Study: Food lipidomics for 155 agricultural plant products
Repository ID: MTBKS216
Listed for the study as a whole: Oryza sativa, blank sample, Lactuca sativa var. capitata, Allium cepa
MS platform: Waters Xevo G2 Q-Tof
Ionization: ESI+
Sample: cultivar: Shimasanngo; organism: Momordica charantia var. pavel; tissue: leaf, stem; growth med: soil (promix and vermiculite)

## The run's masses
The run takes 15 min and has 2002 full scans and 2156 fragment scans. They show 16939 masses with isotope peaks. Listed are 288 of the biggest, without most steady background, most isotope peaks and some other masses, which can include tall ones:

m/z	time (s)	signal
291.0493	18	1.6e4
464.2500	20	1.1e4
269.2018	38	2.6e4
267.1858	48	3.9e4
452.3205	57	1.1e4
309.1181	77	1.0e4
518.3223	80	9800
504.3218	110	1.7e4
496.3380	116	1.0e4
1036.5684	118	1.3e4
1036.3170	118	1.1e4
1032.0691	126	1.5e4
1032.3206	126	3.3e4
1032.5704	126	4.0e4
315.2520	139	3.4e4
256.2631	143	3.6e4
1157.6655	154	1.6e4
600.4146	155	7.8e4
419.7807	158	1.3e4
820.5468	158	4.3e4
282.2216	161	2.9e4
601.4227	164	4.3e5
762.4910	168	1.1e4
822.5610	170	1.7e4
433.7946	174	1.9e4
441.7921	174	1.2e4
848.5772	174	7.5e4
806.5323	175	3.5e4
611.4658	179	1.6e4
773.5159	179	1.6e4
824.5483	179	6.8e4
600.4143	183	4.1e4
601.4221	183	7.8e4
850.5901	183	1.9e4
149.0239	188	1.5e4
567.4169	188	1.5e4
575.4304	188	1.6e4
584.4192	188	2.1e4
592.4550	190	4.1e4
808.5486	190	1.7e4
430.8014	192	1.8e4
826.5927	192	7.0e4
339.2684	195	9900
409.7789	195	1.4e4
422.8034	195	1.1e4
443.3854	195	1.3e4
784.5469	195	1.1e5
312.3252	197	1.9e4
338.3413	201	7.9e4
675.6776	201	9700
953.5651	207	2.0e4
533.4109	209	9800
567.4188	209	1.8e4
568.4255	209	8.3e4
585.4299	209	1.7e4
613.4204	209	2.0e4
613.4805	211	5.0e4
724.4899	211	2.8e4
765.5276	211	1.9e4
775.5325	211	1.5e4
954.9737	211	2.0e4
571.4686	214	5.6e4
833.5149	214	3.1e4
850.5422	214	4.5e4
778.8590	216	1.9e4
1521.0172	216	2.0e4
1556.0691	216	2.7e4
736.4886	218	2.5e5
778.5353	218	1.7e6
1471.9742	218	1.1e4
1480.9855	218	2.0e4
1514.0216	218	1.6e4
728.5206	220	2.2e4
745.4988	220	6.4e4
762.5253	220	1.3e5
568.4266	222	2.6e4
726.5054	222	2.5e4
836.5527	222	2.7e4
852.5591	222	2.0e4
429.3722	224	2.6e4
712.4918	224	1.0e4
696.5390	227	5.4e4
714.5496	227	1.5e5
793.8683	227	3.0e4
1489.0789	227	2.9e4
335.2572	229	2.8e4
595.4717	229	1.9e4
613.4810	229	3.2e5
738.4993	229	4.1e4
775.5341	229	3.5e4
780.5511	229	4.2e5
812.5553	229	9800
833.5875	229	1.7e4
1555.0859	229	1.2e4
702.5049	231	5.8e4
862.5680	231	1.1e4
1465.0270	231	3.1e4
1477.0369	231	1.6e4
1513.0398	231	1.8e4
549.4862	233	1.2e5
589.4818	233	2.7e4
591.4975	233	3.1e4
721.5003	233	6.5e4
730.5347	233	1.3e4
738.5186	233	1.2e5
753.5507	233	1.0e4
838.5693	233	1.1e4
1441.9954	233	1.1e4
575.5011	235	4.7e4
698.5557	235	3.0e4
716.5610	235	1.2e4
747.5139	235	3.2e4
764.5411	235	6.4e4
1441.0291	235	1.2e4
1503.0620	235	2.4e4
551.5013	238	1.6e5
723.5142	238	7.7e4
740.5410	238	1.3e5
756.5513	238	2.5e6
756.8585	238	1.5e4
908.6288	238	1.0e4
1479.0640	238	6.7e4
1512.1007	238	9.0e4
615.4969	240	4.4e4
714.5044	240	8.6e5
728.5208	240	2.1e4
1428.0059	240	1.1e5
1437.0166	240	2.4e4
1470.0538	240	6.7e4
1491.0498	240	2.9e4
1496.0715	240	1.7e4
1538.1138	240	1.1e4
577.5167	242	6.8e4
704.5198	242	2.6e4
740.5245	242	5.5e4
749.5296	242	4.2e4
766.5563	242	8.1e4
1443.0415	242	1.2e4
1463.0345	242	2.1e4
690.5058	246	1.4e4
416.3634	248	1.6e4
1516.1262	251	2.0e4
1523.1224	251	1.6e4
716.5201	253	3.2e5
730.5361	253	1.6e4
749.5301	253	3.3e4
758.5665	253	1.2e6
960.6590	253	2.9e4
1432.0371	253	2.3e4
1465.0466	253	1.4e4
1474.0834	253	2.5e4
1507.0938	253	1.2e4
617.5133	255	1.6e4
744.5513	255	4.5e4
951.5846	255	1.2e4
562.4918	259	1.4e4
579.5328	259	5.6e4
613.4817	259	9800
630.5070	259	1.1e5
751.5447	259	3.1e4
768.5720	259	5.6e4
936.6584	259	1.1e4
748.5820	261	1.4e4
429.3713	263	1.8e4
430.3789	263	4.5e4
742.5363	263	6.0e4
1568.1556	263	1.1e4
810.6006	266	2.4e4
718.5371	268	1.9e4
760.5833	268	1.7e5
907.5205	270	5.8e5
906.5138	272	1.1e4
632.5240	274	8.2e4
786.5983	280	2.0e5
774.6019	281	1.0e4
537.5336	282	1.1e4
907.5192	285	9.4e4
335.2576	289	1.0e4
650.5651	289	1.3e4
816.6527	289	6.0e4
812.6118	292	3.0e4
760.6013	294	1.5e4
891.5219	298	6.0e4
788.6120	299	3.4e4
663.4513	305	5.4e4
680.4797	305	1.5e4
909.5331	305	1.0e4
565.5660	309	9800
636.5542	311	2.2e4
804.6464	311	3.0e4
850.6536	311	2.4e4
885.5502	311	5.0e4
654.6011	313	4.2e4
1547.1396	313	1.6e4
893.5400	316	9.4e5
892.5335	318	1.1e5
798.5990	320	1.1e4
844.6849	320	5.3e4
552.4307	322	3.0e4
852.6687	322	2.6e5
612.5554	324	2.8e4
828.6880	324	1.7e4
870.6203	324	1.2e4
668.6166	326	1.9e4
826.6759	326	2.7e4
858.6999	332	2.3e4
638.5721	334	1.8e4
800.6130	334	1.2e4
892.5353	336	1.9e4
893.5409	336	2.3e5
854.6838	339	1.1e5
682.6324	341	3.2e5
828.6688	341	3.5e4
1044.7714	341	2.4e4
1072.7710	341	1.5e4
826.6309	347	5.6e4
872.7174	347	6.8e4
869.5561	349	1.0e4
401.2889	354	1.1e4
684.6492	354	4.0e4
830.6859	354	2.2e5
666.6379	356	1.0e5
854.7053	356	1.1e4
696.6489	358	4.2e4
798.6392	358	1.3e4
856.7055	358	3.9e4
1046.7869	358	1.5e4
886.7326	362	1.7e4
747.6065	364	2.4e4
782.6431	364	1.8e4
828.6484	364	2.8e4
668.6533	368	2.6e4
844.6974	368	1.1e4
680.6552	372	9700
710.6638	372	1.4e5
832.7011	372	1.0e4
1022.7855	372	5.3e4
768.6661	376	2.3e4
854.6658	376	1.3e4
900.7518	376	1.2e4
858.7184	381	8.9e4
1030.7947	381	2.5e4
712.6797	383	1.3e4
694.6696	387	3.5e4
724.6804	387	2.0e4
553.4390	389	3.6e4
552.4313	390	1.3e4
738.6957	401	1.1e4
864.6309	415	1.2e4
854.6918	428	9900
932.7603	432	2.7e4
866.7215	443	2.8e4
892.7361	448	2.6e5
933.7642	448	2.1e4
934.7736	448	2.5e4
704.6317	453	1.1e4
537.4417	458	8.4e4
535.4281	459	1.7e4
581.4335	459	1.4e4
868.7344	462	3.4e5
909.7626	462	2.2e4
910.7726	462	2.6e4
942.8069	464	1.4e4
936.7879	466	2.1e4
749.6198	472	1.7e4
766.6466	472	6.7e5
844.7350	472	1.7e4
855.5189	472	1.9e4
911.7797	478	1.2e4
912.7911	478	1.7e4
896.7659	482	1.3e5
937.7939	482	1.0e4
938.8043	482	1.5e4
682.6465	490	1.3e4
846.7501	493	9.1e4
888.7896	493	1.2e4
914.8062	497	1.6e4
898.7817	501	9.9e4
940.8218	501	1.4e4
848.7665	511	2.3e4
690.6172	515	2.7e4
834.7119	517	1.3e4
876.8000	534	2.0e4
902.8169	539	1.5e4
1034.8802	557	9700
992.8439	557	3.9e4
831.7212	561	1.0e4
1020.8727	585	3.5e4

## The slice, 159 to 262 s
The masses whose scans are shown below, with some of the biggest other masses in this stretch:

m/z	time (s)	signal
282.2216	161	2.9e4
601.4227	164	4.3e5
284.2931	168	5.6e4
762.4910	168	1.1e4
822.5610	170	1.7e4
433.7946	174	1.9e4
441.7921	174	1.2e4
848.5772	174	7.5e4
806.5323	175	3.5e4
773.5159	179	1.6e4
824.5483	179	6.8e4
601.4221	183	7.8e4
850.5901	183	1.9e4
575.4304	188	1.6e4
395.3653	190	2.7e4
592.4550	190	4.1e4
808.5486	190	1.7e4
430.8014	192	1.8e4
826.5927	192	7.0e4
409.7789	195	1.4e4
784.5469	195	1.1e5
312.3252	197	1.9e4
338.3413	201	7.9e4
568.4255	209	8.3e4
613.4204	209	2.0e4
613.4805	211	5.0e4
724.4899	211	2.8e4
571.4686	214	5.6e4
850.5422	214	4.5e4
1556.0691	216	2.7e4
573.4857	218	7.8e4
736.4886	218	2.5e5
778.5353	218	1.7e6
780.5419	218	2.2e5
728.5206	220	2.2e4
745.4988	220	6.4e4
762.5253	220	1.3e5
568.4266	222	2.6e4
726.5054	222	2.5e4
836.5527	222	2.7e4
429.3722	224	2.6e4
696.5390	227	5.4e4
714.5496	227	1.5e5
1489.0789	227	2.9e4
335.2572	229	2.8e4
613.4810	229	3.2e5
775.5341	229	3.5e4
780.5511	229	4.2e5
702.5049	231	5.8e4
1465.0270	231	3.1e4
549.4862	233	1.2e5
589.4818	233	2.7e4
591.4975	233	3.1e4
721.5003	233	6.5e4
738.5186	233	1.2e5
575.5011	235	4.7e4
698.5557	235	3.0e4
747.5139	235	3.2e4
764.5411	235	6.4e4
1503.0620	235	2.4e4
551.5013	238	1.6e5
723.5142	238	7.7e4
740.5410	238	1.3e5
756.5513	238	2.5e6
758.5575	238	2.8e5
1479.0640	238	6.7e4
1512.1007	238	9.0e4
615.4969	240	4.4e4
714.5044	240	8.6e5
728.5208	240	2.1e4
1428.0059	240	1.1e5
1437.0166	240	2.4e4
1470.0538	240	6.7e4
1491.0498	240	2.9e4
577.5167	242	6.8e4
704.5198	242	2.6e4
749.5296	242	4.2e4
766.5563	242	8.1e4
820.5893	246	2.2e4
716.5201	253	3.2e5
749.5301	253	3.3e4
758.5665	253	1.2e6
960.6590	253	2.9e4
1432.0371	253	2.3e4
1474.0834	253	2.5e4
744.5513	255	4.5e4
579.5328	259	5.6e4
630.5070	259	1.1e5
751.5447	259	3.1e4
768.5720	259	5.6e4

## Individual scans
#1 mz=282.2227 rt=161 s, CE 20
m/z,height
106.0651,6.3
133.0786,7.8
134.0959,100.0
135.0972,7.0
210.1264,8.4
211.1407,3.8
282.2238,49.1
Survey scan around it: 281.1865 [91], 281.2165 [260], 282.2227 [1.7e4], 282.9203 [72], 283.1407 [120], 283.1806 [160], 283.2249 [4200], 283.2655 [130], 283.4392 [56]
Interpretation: By mass alone: 134.0959 C9H12N+, 106.0651 C7H8N+. Candidate ion formulas, none certain: C17H32NS+, score 0.08.

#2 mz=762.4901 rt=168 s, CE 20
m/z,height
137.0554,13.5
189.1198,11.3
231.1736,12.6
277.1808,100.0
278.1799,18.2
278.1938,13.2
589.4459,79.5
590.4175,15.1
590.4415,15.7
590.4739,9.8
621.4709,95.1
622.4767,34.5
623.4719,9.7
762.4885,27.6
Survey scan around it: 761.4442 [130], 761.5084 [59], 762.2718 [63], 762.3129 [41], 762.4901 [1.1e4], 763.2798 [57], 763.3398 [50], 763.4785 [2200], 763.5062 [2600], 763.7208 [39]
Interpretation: Best ion formula, uncertain: C39H73NO11P+. Confidence 0.59.
Peak formulas, by exact mass:
  762.4885 = C39H73NO11P+ precursor
  621.4709 = C37H65O7+ (C2H8NO4P lost)
  590.4415 = C35H60NO6+
  590.4175 = C31H61NO7P+ (C8H12O4 lost)
  589.4459 = C36H61O6+
  277.1808 = C17H25O3+
  231.1736 = C16H23O+

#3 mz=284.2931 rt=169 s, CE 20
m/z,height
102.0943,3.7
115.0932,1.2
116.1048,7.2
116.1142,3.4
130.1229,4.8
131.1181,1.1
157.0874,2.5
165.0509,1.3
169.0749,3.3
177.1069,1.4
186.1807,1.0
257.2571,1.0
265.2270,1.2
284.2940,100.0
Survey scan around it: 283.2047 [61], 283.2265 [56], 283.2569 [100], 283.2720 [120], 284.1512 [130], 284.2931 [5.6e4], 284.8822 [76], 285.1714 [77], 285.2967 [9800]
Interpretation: Best ion formula, uncertain: C18H38NO+.

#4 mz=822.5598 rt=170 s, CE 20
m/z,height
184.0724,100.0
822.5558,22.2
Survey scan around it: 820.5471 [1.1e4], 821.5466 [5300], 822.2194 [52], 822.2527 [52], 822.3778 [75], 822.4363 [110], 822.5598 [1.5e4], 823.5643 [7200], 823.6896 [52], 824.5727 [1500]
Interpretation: Probably PC 38:6;O, C46H80NO9P, as [M+H]+. Confidence 0.89.
Peak formulas, by exact mass:
  822.5558 = C46H81NO9P+ precursor
  184.0724 = C5H15NO4P+

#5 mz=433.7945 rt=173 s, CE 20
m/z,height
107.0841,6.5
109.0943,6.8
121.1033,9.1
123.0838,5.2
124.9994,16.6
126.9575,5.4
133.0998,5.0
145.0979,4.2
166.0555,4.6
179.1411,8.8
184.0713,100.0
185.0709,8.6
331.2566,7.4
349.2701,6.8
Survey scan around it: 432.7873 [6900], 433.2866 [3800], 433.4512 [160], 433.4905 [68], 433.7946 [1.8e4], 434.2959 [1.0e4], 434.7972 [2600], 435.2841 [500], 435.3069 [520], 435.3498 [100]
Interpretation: Likely multiply charged ion. Another ion of the same compound would help confirm this. Confidence 0.90.

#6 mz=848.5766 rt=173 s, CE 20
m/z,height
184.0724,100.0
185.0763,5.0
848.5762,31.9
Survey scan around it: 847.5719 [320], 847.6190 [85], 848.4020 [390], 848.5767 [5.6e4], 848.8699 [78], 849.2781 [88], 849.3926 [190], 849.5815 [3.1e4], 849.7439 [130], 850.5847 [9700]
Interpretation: Ion C48H83NO9P+, likely [M+H]+ of C48H82NO9P; structure open. Confidence 0.81.
Peak formulas, by exact mass:
  848.5762 = C48H83NO9P+ precursor
  184.0724 = C5H15NO4P+

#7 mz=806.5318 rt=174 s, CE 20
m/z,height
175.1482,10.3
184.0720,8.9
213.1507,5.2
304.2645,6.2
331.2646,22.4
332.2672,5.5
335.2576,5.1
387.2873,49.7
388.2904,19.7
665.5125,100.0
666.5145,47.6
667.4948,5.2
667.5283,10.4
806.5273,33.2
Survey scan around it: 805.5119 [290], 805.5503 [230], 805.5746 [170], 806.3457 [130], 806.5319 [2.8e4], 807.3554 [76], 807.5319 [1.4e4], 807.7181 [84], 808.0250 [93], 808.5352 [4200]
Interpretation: Best ion formula, uncertain: C45H77NO9P+. Confidence 0.78.
Peak formulas, by exact mass:
  806.5273 = C45H77NO9P+ precursor
  667.5283 = C43H71O5+ (C2H6NO4P lost)
  667.4948 = C42H67O6+ (C3H10NO3P lost)
  387.2873 = C25H39O3+
  335.2576 = C21H35O3+
  331.2646 = C22H35O2+
  304.2645 = C20H34NO+
  175.1482 = C13H19+

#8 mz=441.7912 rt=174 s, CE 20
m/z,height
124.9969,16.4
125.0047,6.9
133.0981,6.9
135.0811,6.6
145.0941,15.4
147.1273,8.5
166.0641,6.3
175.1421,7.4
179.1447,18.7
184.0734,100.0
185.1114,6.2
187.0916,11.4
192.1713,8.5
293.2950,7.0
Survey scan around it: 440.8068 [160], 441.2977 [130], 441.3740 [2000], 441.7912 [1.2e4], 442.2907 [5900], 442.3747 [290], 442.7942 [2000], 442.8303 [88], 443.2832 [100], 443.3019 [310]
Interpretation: Likely multiply charged ion. Another ion of the same compound would help confirm this. Confidence 0.90.

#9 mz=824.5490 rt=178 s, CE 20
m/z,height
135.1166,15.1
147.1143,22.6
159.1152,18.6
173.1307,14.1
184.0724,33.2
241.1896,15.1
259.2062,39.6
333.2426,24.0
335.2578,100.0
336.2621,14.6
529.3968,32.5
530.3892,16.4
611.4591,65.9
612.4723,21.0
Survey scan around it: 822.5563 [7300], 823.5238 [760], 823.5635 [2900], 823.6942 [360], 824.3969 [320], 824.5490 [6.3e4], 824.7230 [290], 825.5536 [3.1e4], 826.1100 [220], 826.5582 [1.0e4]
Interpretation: By mass alone: 135.1166 C10H15+.

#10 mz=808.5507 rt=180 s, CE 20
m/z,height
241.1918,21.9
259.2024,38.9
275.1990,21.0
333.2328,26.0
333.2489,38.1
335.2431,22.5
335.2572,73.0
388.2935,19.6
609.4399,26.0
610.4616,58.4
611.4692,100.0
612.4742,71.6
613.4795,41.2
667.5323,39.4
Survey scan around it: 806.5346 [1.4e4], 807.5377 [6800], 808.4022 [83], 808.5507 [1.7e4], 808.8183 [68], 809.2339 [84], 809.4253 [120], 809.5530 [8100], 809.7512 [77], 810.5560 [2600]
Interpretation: Best ion formula, uncertain: C45H79NO9P+. A better scan would help confirm this. Confidence 0.71.
Peak formulas, by exact mass:
  667.5323 = C43H71O5+ (C2H8NO4P lost)
  611.4692 = C39H63O5+ (C6H16NO4P lost)
  335.2572 = C21H35O3+
  335.2431 = C17H35O6+

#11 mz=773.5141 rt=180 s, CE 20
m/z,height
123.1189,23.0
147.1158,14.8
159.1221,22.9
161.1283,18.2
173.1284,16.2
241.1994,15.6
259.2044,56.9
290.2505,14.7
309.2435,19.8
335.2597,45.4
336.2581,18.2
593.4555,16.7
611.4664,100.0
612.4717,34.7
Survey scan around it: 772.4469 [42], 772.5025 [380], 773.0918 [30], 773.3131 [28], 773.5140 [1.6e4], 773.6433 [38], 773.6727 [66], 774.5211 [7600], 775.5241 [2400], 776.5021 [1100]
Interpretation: Precursor loses C6H10O5 to 611.4664, C6H12O6 to 593.4555.

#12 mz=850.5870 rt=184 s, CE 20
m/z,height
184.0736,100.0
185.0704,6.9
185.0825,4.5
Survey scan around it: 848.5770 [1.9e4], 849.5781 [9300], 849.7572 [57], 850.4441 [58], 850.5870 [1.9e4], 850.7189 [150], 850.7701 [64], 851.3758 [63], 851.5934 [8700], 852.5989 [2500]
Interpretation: Probably PC 40:6;O, C48H84NO9P, as [M+H]+. Confidence 0.84.
Peak formulas, by exact mass:
  184.0736 = C5H15NO4P+

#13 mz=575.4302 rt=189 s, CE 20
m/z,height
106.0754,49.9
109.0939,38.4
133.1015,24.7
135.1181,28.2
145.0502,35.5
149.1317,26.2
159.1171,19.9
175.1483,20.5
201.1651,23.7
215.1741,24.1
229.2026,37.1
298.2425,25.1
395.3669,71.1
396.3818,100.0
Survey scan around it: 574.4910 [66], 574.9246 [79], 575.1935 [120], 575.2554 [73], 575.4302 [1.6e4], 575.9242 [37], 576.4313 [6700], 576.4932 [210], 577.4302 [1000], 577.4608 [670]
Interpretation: Best ion formula, uncertain: C35H59O6+.

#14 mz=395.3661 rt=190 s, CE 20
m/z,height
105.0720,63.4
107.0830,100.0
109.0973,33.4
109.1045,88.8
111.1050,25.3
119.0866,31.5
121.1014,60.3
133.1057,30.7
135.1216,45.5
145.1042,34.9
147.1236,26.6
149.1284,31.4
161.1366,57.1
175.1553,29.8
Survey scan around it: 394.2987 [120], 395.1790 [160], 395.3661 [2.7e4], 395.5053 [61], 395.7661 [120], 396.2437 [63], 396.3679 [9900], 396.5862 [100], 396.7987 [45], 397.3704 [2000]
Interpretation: Best ion formula, uncertain: C29H47+. May be an in-source fragment. Much of the strong signal is not assigned to this ion.

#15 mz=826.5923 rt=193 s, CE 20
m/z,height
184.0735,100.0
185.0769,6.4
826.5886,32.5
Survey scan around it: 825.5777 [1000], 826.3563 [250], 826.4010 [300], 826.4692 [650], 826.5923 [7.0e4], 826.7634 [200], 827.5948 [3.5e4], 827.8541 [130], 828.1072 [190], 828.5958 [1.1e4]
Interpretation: Best ion formula, uncertain: C46H85NO9P+. Confidence 0.62.
Peak formulas, by exact mass:
  826.5886 = C46H85NO9P+ precursor
  184.0735 = C5H15NO4P+

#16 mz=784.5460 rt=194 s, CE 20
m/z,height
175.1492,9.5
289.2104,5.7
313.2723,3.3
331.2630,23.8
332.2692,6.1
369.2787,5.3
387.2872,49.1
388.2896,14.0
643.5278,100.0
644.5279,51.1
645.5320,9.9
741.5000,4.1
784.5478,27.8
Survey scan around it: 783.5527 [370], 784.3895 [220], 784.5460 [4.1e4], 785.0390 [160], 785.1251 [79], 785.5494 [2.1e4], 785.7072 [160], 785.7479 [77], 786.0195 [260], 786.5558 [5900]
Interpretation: Ion C43H79NO9P+, likely [M+H]+ of C43H78NO9P; structure open. Confidence 0.82.
Peak formulas, by exact mass:
  784.5478 = C43H79NO9P+ precursor
  644.5279 = C40H70NO5+ (C3H9O4P lost)
  643.5278 = C41H71O5+ (C2H8NO4P lost)
  369.2787 = C25H37O2+
  331.2630 = C22H35O2+

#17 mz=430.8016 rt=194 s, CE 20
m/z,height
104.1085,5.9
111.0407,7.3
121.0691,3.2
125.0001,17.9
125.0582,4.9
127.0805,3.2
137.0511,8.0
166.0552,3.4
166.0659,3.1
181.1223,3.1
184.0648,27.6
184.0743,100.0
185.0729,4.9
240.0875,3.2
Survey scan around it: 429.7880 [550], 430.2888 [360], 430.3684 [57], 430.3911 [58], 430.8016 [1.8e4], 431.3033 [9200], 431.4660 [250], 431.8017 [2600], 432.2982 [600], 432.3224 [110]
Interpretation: Likely multiply charged ion. Another ion of the same compound would help confirm this. Confidence 0.90.

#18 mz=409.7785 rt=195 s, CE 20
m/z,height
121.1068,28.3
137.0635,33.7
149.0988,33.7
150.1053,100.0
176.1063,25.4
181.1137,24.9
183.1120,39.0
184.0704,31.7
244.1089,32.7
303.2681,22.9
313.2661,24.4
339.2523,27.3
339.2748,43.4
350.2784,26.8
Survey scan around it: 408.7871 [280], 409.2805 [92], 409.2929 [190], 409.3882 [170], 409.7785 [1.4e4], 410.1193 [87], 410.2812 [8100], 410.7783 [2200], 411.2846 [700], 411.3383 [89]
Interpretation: Unassigned.

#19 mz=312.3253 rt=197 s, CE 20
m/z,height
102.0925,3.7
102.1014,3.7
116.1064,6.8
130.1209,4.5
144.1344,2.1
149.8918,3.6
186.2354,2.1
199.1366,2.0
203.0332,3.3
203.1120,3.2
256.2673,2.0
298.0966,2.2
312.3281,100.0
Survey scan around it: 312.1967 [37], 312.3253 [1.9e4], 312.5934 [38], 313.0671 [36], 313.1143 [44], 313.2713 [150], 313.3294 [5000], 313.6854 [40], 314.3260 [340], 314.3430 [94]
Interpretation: Best ion formula, uncertain: C20H42NO+.

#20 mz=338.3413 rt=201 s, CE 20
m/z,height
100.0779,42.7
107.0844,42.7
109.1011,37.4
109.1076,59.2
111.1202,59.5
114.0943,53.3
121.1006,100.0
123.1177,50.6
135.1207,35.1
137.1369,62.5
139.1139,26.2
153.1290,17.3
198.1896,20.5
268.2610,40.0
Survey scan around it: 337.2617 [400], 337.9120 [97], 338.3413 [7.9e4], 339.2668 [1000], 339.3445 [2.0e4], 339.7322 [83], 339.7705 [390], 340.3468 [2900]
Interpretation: Best ion formula, uncertain: C22H44NO+. Much of the strong signal is not assigned to this ion.

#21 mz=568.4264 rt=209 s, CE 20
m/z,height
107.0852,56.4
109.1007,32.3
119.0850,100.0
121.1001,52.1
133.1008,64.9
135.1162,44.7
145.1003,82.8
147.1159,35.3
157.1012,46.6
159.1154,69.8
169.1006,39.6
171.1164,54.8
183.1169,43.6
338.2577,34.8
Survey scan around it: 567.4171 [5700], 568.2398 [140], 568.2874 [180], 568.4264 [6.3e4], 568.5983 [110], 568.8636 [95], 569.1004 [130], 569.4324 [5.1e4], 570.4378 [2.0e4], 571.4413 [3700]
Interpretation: By mass alone: 171.1164 C13H15+, 169.1006 C13H13+, 157.1012 C12H13+, 135.1162 C10H15+, 133.1008 C10H13+, 119.0850 C9H11+, 109.1007 C8H13+, 107.0852 C8H11+.

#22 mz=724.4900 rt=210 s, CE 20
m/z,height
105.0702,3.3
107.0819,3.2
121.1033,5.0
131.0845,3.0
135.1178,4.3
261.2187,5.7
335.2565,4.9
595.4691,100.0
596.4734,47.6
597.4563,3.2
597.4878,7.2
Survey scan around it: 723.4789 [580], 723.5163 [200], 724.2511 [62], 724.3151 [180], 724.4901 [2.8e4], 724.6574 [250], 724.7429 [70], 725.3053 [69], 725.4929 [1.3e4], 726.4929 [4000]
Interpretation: Composition C40H71NO8P+; not identified further.

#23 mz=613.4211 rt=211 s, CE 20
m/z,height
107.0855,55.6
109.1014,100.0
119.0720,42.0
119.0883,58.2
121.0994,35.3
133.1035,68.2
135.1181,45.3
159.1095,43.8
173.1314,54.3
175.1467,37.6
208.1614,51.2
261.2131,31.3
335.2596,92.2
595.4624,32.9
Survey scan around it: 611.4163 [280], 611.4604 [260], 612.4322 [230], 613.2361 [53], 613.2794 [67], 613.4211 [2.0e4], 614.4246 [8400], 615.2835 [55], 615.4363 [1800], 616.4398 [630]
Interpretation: Best ion formula, uncertain: C41H57O4+. A better scan would help confirm this.

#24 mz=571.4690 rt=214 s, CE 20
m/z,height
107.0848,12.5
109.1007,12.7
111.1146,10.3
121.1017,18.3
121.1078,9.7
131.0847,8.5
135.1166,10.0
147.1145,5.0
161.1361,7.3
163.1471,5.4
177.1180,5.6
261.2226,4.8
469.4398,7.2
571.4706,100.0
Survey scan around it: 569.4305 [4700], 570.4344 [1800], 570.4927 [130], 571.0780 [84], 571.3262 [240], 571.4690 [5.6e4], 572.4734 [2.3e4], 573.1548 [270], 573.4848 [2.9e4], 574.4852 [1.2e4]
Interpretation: Best ion formula, uncertain: C37H63O4+. A better scan would help confirm this.

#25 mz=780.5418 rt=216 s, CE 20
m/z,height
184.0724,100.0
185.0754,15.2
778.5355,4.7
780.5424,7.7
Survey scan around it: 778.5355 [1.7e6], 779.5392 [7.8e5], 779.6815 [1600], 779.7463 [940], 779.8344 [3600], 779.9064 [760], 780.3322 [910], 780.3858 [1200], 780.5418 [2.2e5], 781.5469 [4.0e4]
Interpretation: Probably PC 36:6, C44H76NO8P, as [M+H]+. What was isolated is the M+2 isotope of that ion. Confidence 0.76.

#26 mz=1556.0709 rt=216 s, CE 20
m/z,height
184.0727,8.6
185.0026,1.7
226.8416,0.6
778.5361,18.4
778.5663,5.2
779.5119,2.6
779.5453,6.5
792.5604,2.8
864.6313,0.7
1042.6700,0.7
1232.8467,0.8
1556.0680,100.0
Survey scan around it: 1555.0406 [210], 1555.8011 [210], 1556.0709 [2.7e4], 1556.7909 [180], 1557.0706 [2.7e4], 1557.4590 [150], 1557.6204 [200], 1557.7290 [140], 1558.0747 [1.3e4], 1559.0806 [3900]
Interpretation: Best ion formula, uncertain: C88H153N2O16P2+. Another ion of the same compound would help confirm this.

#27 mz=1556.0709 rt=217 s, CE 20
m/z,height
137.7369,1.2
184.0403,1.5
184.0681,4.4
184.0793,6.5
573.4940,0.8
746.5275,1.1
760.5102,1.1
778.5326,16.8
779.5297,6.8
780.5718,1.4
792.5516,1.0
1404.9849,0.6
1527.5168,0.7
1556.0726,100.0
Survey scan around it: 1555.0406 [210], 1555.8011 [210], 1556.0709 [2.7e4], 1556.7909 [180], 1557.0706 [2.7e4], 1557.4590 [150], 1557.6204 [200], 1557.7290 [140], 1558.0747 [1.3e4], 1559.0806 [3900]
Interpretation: Composition C88H153N2O16P2+; not identified further. Another ion of the same compound would help confirm this.

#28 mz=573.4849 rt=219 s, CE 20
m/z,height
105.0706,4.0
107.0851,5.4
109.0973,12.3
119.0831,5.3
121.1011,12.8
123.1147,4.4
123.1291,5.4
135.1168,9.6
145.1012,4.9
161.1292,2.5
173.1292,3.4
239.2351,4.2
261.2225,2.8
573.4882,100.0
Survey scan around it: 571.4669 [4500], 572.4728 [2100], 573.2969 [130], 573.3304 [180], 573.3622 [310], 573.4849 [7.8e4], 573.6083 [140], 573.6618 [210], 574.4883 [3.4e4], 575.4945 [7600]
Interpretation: Best ion formula, uncertain: C37H65O4+.

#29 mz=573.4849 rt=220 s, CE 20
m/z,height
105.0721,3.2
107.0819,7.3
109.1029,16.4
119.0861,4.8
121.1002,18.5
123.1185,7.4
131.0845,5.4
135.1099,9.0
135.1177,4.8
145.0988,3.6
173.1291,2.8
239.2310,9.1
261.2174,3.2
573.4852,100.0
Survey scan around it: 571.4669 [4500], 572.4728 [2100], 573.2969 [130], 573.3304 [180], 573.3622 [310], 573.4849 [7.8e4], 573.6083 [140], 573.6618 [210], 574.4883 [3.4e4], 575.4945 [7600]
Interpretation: Best ion formula, uncertain: C37H65O4+. A better scan would help confirm this.

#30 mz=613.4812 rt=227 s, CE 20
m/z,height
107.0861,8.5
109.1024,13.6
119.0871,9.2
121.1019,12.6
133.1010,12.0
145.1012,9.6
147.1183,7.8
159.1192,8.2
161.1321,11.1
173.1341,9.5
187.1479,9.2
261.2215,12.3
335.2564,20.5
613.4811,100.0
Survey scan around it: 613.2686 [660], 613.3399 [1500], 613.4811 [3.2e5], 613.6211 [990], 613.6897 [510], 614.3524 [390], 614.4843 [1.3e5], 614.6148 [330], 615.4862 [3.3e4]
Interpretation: Ion C39H65O5+, likely [M+H]+ of C39H64O5; structure open. Confidence 0.93.
Peak formulas, by exact mass:
  613.4811 = C39H65O5+ precursor
  335.2564 = C21H35O3+
  261.2215 = C18H29O+
  187.1479 = C14H19+
  161.1321 = C12H17+
  145.1012 = C11H13+
  133.1010 = C10H13+
  107.0861 = C8H11+

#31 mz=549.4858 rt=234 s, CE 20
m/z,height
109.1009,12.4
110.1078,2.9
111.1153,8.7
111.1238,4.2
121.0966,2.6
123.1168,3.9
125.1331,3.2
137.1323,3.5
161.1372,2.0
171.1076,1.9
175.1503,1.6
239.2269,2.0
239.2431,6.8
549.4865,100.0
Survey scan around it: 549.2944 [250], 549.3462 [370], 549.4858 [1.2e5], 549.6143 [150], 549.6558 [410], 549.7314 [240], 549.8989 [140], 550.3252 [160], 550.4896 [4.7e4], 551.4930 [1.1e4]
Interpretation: Best ion formula, uncertain: C35H65O4+.

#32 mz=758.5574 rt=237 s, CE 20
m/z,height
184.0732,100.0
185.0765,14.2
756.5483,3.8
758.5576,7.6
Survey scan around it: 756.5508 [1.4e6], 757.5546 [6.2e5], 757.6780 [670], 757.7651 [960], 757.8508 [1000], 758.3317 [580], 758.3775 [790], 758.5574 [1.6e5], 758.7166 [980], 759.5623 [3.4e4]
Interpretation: Probably PC 34:3, C42H78NO8P, as [M+H]+. What was isolated is the M+2 isotope of that ion. Confidence 0.82.

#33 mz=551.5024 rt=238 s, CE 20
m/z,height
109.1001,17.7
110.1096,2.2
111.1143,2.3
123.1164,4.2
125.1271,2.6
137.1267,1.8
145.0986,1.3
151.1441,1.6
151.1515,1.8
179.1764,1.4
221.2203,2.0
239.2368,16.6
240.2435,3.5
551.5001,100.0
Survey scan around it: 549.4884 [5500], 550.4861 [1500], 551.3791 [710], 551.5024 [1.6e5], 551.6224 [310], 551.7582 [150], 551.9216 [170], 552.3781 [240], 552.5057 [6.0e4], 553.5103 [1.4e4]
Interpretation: Best ion formula, uncertain: C35H67O4+.

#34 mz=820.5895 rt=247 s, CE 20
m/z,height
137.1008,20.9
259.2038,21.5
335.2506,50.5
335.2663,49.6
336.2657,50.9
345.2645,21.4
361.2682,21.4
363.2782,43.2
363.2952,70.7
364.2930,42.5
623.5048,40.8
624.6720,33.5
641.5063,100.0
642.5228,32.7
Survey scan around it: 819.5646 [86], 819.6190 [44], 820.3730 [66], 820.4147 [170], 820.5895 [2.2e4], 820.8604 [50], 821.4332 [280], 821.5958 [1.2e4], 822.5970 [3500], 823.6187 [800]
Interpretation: Unassigned.

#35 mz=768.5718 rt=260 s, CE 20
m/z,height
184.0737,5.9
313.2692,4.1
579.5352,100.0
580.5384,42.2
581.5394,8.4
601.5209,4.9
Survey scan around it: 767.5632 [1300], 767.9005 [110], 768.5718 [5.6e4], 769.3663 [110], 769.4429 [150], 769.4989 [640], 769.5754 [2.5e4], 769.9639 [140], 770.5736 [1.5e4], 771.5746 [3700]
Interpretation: Level 3: PG 34:0 | C40H79O10P | [M+NH4]+.
Peak formulas, by exact mass:
  601.5209 = C39H69O4+
  579.5352 = C37H71O4+

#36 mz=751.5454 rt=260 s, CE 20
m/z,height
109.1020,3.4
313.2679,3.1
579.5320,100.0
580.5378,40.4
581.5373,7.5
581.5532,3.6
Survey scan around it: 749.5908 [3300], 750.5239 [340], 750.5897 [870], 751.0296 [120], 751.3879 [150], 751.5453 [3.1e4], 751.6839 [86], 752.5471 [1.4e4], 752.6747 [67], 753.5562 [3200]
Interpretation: Comes out with scan 35, and together they fit one molecule, C40H79O10P, as [M+NH4]+ there and [M+H]+ here. That would make the ion C40H80O10P+.
Peak formulas, by exact mass:
  579.5320 = C37H71O4+ (C3H9O6P lost)

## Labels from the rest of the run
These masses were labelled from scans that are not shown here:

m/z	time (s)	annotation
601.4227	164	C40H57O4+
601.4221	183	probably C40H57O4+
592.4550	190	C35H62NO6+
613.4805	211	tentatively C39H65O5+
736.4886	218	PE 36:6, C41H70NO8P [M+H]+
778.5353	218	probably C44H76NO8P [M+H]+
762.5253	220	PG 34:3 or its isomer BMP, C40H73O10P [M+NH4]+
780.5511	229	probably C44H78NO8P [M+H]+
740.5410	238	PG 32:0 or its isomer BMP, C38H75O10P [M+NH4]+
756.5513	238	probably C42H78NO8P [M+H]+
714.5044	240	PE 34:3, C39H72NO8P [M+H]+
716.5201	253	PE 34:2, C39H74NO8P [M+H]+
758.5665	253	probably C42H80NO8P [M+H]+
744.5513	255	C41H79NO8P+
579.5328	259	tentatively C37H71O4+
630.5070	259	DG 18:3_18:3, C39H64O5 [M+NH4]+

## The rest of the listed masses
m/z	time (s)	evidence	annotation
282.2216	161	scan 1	unknown
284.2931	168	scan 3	tentatively C18H38NO+
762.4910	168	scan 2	tentatively C39H73NO11P+
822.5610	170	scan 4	likely PC 38:6;O, C46H80NO9P [M+H]+
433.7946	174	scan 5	probably a multiply charged ion
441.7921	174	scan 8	probably a multiply charged ion
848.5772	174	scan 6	probably C48H82NO9P [M+H]+
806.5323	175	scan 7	tentatively C45H77NO9P+
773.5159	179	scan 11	unknown
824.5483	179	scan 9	unknown
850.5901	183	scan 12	likely PC 40:6;O, C48H84NO9P [M+H]+
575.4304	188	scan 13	tentatively C35H59O6+
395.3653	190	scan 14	tentatively C29H47+ (the spectrum may be mixed)
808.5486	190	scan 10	tentatively C45H79NO9P+
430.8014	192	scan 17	probably a multiply charged ion
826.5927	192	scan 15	tentatively C46H85NO9P+
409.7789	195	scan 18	unknown
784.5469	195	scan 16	probably C43H78NO9P [M+H]+
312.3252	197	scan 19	tentatively C20H42NO+
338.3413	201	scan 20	tentatively C22H44NO+ (the spectrum may be mixed)
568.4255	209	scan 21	unknown
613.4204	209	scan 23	tentatively C41H57O4+
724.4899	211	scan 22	probably C40H71NO8P+
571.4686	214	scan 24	tentatively C37H63O4+
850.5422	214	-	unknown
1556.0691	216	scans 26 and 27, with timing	probably [2M+H]+ of the molecule that gives 778.5353 (C44H76NO8P)
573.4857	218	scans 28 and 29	tentatively C37H65O4+
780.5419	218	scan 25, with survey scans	probably an isotope peak of 778.5353
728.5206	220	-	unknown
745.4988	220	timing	probably [M+H]+ of the molecule that gives 762.5253 (PG 34:3 or its isomer BMP)
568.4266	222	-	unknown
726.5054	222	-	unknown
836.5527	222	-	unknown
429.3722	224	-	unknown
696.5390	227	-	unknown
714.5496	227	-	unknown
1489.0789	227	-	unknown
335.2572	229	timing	probably an in-source fragment of the molecule that gives 613.4810 (C39H64O5)
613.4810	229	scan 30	probably C39H64O5 [M+H]+
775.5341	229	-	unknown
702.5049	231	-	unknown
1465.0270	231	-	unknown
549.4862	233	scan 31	tentatively C35H65O4+
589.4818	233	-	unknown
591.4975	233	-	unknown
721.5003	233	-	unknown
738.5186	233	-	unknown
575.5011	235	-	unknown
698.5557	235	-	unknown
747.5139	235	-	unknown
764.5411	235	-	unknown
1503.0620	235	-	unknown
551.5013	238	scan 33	tentatively C35H67O4+
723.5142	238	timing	probably [M+H]+ of the molecule that gives 740.5410 (PG 32:0 or its isomer BMP)
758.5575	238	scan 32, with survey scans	probably an isotope peak of 756.5513
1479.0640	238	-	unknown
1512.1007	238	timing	probably [2M+H]+ of the molecule that gives 756.5513 (C42H78NO8P)
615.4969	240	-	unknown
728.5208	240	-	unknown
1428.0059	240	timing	probably [2M+H]+ of the molecule that gives 714.5044 (PE 34:3)
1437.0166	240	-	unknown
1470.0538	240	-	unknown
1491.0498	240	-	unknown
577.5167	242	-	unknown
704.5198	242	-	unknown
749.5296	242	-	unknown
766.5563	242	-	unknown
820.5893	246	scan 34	unknown
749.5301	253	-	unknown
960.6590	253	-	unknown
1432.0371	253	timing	probably [2M+H]+ of the molecule that gives 716.5201 (PE 34:2)
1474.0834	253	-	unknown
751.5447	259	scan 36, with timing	probably [M+H]+ of the molecule that gives 768.5720 (PG 34:0 or its isomer BMP)
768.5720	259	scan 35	PG 34:0 or its isomer BMP, C40H79O10P [M+NH4]+

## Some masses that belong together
- At 218 s, 2 masses probably come from one molecule, C44H76NO8P: 778.5353 [M+H]+ and 1556.0691 [2M+H]+.
- At 220 s, 2 masses probably come from one molecule, PG 34:3 or its isomer BMP (C40H73O10P): 762.5253 [M+NH4]+ and 745.4988 [M+H]+.
- At 229 s, 2 masses probably come from one molecule, C39H64O5: 613.4810 [M+H]+ and 335.2572 fragment.
- At 238 s, 2 masses probably come from one molecule, PG 32:0 or its isomer BMP (C38H75O10P): 740.5410 [M+NH4]+ and 723.5142 [M+H]+.
- At 238 s, 2 masses probably come from one molecule, C42H78NO8P: 756.5513 [M+H]+ and 1512.1007 [2M+H]+.
- At 240 s, 2 masses probably come from one molecule, PE 34:3 (C39H72NO8P): 714.5044 [M+H]+ and 1428.0059 [2M+H]+.
- At 253 s, 2 masses probably come from one molecule, PE 34:2 (C39H74NO8P): 716.5201 [M+H]+ and 1432.0371 [2M+H]+.
- At 259 s, 2 masses probably come from one molecule, PG 34:0 or its isomer BMP (C40H79O10P): 768.5720 [M+NH4]+ and 751.5447 [M+H]+.